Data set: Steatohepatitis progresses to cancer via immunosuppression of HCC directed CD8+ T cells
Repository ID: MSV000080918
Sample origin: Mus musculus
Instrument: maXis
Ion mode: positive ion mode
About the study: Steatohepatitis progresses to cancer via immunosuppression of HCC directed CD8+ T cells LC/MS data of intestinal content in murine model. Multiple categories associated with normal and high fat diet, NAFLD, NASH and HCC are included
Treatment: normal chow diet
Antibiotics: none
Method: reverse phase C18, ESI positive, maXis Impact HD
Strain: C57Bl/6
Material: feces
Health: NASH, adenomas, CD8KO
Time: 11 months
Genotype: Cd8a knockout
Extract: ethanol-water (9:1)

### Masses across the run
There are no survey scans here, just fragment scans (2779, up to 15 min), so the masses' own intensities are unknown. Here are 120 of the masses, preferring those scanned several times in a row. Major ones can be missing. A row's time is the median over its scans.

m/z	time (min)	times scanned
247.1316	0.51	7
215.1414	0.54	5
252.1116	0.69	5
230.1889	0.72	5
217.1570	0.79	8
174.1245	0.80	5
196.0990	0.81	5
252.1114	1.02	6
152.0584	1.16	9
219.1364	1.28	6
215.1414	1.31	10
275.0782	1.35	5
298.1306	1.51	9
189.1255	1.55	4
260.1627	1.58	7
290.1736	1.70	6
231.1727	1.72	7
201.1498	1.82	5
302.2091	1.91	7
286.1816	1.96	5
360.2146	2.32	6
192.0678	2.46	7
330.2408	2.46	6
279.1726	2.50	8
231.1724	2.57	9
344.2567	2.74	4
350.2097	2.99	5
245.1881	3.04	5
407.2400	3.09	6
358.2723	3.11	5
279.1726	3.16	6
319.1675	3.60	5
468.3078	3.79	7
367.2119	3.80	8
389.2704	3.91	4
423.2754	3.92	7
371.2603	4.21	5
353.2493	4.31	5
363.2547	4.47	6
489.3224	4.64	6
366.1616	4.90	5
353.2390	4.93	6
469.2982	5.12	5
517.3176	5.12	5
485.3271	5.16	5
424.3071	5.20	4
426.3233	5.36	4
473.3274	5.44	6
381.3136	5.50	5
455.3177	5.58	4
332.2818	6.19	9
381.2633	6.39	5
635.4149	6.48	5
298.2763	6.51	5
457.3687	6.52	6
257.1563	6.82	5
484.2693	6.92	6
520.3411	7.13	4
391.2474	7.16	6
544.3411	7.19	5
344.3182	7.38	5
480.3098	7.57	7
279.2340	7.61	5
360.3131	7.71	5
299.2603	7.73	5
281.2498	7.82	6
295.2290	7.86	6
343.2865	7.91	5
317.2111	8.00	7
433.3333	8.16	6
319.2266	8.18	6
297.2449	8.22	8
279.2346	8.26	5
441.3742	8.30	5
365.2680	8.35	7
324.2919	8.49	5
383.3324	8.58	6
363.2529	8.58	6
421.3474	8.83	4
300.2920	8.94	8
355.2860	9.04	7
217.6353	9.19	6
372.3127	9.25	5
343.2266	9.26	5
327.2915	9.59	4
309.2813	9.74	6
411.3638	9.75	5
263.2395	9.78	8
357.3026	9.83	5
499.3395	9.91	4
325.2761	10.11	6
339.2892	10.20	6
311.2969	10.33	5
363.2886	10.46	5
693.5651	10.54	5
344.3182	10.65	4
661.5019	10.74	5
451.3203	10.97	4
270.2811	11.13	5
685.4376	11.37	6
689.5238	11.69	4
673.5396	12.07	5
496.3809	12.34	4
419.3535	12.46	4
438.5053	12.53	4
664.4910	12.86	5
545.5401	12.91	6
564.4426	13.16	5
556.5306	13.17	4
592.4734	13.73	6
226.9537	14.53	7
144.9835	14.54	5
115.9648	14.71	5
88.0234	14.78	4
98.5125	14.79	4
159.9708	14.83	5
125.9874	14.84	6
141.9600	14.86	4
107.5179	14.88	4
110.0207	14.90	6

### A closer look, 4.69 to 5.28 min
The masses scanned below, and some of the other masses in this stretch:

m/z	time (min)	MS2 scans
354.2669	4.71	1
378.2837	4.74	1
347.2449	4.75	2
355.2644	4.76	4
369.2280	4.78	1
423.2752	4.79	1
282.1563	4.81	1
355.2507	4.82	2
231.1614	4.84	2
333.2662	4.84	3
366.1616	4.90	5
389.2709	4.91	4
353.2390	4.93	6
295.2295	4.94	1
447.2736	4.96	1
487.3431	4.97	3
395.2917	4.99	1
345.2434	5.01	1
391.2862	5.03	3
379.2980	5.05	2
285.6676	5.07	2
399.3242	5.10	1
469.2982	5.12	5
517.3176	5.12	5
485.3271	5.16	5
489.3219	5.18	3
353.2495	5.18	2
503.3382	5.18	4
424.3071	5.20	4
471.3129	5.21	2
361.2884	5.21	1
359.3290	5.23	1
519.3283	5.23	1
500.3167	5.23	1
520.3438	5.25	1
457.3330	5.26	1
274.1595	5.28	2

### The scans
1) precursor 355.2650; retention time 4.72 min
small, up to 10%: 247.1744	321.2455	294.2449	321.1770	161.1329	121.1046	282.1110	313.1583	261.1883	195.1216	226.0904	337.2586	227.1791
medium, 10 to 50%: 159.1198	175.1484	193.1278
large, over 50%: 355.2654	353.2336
Tentative composition C24H35O2+.

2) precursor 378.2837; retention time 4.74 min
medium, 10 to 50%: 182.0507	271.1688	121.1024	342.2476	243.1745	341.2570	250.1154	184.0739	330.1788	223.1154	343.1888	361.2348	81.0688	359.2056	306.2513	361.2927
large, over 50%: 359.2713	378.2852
Tentative composition C22H37N2O3+. What was isolated is the M+1 isotope of that ion.

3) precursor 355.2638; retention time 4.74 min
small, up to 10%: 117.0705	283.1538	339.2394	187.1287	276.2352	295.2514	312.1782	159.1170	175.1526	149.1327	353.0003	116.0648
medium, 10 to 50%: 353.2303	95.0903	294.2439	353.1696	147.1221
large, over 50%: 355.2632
Tentative composition C24H35O2+.

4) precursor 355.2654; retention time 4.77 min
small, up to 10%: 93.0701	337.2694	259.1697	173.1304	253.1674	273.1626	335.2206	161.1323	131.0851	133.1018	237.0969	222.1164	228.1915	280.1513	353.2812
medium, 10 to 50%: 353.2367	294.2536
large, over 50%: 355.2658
Tentative composition C24H35O2+.

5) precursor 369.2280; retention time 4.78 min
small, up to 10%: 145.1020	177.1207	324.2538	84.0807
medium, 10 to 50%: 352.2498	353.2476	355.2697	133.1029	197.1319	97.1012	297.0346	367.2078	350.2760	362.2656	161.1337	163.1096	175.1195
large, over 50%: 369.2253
Small ions: 161.1337 C12H17+, 145.1020 C11H13+, 133.1029 C10H13+, 97.1012 C7H13+, 84.0807 C5H10N+. Often a marker: 84.0807 (lysine or pipecolate immonium); isomers are possible.

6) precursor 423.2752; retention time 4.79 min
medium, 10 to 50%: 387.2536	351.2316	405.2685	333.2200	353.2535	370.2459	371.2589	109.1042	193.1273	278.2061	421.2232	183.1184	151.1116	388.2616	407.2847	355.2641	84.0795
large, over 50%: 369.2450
Losses from the precursor: 2 H2O to 387.2536, 3 H2O to 369.2450.

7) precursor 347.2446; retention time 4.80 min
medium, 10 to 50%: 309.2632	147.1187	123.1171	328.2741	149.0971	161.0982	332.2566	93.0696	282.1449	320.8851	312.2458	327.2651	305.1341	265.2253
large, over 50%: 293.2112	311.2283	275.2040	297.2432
Likely formula C18H34O6 ([M+H]+, ion C18H35O6+).

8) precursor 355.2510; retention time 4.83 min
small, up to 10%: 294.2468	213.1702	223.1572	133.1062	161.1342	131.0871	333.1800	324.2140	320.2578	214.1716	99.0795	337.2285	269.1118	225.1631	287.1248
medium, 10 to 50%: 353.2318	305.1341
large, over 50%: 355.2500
Small ions: 161.1342 C12H17+, 131.0871 C10H11+.

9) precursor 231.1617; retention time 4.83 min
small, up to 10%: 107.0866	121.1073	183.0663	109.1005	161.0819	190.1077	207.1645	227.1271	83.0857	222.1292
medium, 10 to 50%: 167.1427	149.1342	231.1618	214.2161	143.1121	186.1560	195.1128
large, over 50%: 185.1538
Likely formula C12H22O4 ([M+H]+, ion C12H23O4+). A better scan would help confirm this.
Annotated peaks:
- 231.1618 = C12H23O4+ precursor
- 185.1538 = C11H21O2+ (CH2O2 lost)
- 167.1427 = C11H19O+ (CH2O2 + H2O lost)
- 161.0819 = C7H13O4+ (C5H10 lost)
- 149.1342 = C11H17+
- 109.1005 = C8H13+
- 107.0866 = C8H11+
- 83.0857 = C6H11+

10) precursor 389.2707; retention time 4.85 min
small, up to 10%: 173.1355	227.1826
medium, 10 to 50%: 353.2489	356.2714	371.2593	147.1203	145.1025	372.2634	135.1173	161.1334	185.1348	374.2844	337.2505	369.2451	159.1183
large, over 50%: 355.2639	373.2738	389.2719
Ion formula C24H37O4+; adduct and structure open.

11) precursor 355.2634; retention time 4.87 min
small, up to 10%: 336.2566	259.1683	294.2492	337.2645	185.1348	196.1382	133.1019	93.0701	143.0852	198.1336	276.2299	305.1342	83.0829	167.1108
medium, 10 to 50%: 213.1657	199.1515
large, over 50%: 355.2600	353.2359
Small ions: 133.1019 C10H13+, 93.0701 C7H9+.

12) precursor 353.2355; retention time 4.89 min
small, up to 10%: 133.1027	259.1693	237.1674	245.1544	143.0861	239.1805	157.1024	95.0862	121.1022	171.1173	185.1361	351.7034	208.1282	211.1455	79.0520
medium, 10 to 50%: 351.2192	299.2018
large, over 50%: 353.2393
Candidate ion formulas, none certain: C21H29N4O+ 0.15. Small ions: 143.0861 C11H11+, 133.1027 C10H13+, 121.1022 C9H13+, 95.0862 C7H11+.

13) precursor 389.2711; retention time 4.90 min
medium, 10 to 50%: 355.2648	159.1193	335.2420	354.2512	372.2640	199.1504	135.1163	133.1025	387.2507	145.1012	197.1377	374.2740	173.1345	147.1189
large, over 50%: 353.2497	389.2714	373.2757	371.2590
Ion formula C24H37O4+; adduct and structure open.

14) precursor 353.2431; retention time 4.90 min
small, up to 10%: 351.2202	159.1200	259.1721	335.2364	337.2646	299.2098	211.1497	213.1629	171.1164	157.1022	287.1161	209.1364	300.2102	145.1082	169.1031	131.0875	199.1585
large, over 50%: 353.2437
Small ions: 145.1082 C5H13N4O+, 131.0875 C10H11+.

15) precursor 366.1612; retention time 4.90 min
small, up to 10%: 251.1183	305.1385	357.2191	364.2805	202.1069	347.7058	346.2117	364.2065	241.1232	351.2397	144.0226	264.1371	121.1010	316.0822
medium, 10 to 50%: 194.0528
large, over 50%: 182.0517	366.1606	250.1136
Tentative composition C16H24N5O3S+.
Annotated peaks:
- 366.1606 = C16H24N5O3S+ precursor
- 250.1136 = C11H16N5S+
Ranked candidates for C16H23N5O3S [M+H]+:
- CSc1nc(NCC=C(C)C)c2ncn(C3OC(CO)CC3O)c2n1 (in silico): 0.11
- CSc1nc(NCC=C(C)C)c2ncn(C3OC(C)C(O)C3O)c2n1 (in silico): 0.03
- not listed: 0.86

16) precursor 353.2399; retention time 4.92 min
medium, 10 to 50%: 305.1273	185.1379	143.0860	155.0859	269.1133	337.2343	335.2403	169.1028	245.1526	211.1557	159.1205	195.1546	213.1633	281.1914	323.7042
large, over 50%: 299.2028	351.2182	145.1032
Small ions: 145.1032 C11H13+, 143.0860 C11H11+.

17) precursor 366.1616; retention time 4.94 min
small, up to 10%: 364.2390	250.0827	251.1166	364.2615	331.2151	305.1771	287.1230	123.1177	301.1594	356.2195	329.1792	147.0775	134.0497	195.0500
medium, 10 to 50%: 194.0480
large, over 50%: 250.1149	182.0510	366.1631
Tentative composition C16H24N5O3S+.
Annotated peaks:
- 366.1631 = C16H24N5O3S+ precursor
- 182.0510 = C6H8N5S+
- 147.0775 = C5H11N2O3+
- 123.1177 = C9H15+
Ranked candidates for C16H23N5O3S [M+H]+:
- CSc1nc(NCC=C(C)C)c2ncn(C3OC(CO)CC3O)c2n1 (in silico): 0.11
- CSc1nc(NCC=C(C)C)c2ncn(C3OC(C)C(O)C3O)c2n1 (in silico): 0.03
- not listed: 0.86

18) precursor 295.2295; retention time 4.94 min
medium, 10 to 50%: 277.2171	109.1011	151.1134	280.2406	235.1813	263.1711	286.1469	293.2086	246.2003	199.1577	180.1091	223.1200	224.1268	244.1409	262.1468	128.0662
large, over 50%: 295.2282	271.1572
Ion formula C18H31O3+; adduct and structure open. A better scan would help confirm this. Much of the strong signal is not assigned to this ion.

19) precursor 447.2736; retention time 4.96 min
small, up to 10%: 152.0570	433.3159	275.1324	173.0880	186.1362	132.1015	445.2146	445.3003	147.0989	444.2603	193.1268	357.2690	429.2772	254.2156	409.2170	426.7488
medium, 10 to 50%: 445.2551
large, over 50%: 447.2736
Ion formula C24H40NaO6+; adduct and structure open. This ion alone may not settle the call.

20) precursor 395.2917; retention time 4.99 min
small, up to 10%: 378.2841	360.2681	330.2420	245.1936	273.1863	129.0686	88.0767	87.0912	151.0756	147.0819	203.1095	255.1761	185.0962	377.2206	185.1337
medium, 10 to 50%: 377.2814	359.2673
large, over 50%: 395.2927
Tentative composition C22H39N2O4+. A better scan would help confirm this.
Annotated peaks:
- 395.2927 = C22H39N2O4+ precursor
- 377.2814 = C22H37N2O3+ (H2O lost)
- 330.2420 = C21H32NO2+
- 185.0962 = C13H13O+
- 151.0756 = C9H11O2+
- 147.0819 = C10H11O+
- 88.0767 = C4H10NO+
- 87.0912 = C4H11N2+

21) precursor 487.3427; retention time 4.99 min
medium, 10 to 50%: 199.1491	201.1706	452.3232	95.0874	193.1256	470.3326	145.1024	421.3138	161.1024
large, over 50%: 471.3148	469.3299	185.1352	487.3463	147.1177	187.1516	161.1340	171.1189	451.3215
Ion formula C30H47O5+; adduct and structure open.

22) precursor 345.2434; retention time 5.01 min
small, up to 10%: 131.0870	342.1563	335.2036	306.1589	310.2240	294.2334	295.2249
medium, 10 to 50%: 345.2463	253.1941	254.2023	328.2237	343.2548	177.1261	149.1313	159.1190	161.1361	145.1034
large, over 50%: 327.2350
Likely formula C22H32O3 ([M+H]+, ion C22H33O3+).
Annotated peaks:
- 345.2463 = C22H33O3+ precursor
- 327.2350 = C22H31O2+ (H2O lost)
- 159.1190 = C12H15+
- 131.0870 = C10H11+
Ranked candidates:
- Medrysone, CC(=O)C1CCC2C3CC(C)C4=CC(=O)CCC4(C)C3C(O)CC12C as [M+H]+: 0.15
- CC1(C)CC2C(=CC1=O)CCC1C2CCC2(C)C(C(=O)CO)CCC12 as [M+H]+: 0.06
- CC12CCC(O)CC1=CCC1C2CCC2(C)C1CCC2(O)CCC(=O)O as [M+H-H2O]+: 0.04
- not listed: 0.75

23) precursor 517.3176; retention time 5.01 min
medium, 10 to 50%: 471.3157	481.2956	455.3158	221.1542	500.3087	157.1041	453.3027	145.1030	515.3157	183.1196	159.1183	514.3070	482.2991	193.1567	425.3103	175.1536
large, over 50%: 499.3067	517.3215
Ion formula C30H45O7+; adduct and structure open.
Annotated peaks:
- 517.3215 = C30H45O7+ precursor
- 499.3067 = C30H43O6+ (H2O lost)
- 481.2956 = C30H41O5+ (2 H2O lost)
- 471.3157 = C29H43O5+ (CH2O2 lost)
- 455.3158 = C29H43O4+ (CH2O3 lost)
- 453.3027 = C29H41O4+ (CH2O2 + H2O lost)
- 425.3103 = C28H41O3+ (C2H4O4 lost)
- 221.1542 = C14H21O2+
- 159.1183 = C12H15+
- 145.1030 = C11H13+

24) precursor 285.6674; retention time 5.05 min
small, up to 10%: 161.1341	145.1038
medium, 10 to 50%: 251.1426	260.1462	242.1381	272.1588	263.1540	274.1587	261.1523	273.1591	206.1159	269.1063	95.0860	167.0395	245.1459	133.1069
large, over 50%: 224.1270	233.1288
Unassigned.

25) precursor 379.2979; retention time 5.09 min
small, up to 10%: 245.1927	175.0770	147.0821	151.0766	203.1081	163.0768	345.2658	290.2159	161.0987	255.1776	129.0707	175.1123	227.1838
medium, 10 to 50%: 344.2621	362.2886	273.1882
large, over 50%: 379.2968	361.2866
Likely formula C22H38N2O3 ([M+H]+, ion C22H39N2O3+).
Annotated peaks:
- 379.2968 = C22H39N2O3+ precursor
- 361.2866 = C22H37N2O2+ (H2O lost)
- 344.2621 = C22H34NO2+ (H2O + NH3 lost)
- 245.1927 = C17H25O+
- 203.1081 = C13H15O2+
- 175.1123 = C12H15O+
- 175.0770 = C11H11O2+
- 163.0768 = C10H11O2+
- 151.0766 = C9H11O2+
- 147.0821 = C10H11O+
- 129.0707 = C10H9+

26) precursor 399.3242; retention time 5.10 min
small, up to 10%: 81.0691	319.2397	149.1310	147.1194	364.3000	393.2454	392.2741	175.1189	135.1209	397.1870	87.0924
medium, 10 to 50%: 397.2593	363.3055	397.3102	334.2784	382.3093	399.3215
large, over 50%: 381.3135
Ion formula C27H43O2+; adduct and structure open. A better scan would help confirm this.

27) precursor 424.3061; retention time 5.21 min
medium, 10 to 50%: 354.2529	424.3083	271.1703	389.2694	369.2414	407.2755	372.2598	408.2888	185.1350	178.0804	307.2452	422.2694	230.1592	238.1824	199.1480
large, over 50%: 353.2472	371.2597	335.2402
Ion formula C24H42NO5+; adduct and structure open. Likely class: Steroids and steroid derivatives.
Annotated peaks:
- 424.3083 = C24H42NO5+ precursor
- 389.2694 = C24H37O4+ (H2O + NH3 lost)
- 371.2597 = C24H35O3+ (2 H2O + NH3 lost)
- 353.2472 = C24H33O2+
- 335.2402 = C24H31O+
- 307.2452 = C23H31+
- 238.1824 = C14H24NO2+
- 199.1480 = C15H19+
- 185.1350 = C14H17+
Ranked candidates for C24H38O5 [M+NH4]+:
- 7-Ketodeoxycholic acid, CC(CCC(=O)O)C1CCC2C3C(=O)CC4CC(O)CCC4(C)C3CC(O)C12C: 0.26
- 3-alpha-7-beta-12-keto, CC(CCC(=O)O)C1CCC2C3C(O)CC4CC(O)CCC4(C)C3CC(=O)C12C: 0.14
- 3beta,7alpha,12alpha-Trihydroxychol-5-en-24-oic Acid, CC(CCC(=O)O)C1CCC2C3C(O)C=C4CC(O)CCC4(C)C3CC(O)C12C: 0.04
- not listed: 0.56

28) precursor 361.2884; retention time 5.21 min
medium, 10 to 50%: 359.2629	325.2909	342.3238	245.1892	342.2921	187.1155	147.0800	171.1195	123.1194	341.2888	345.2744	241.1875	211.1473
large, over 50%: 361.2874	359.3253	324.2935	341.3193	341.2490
Tentative composition C22H37N2O2+. A better scan would help confirm this. Much of the strong signal is not assigned to this ion.

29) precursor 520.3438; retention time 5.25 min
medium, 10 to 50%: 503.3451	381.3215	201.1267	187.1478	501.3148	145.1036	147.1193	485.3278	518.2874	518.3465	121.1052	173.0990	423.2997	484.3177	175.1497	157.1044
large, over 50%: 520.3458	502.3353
Losses from the precursor: H2O to 502.3353.

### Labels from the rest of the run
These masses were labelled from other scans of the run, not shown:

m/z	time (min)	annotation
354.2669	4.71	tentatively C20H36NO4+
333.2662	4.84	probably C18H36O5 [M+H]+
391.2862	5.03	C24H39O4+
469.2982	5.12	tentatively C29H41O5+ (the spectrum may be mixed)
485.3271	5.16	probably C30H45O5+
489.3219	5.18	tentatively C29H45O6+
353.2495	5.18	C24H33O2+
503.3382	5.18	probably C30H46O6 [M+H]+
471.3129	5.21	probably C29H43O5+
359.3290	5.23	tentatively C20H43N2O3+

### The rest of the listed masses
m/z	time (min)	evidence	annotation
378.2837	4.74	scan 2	perhaps an isotope peak of C22H37N2O3+
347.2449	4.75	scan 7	probably C18H34O6 [M+H]+
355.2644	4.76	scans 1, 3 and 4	tentatively C24H35O2+
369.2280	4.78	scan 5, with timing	probably [M+Na]+ of the molecule that gives 347.2449 (C18H34O6)
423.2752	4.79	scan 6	unassigned
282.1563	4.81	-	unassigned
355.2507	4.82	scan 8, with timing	probably [M+Na]+ of the molecule that gives 333.2662 (C18H36O5)
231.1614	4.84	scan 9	probably C12H22O4 [M+H]+
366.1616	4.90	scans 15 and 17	tentatively C16H24N5O3S+
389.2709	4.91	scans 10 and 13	probably C24H37O4+
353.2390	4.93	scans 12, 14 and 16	unassigned
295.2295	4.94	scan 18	probably C18H31O3+ (the spectrum may be mixed)
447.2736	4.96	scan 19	probably C24H40NaO6+
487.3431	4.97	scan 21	probably C30H47O5+
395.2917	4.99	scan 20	tentatively C22H39N2O4+
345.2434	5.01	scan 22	probably C22H32O3 [M+H]+
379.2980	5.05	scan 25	probably C22H38N2O3 [M+H]+
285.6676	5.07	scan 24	unassigned
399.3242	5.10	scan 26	probably C27H43O2+
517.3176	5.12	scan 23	C30H45O7+
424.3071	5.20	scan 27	C24H42NO5+
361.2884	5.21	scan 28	tentatively C22H37N2O2+ (the spectrum may be mixed)
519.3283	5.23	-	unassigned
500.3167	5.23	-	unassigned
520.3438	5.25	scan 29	unassigned
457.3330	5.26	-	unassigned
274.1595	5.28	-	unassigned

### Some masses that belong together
- At 4.75 min, 2 masses probably come from one molecule, C18H34O6: 347.2449 [M+H]+ and 369.2280 [M+Na]+.
- At 4.84 min, 2 masses probably come from one molecule, C18H36O5: 333.2662 [M+H]+ and 355.2507 [M+Na]+.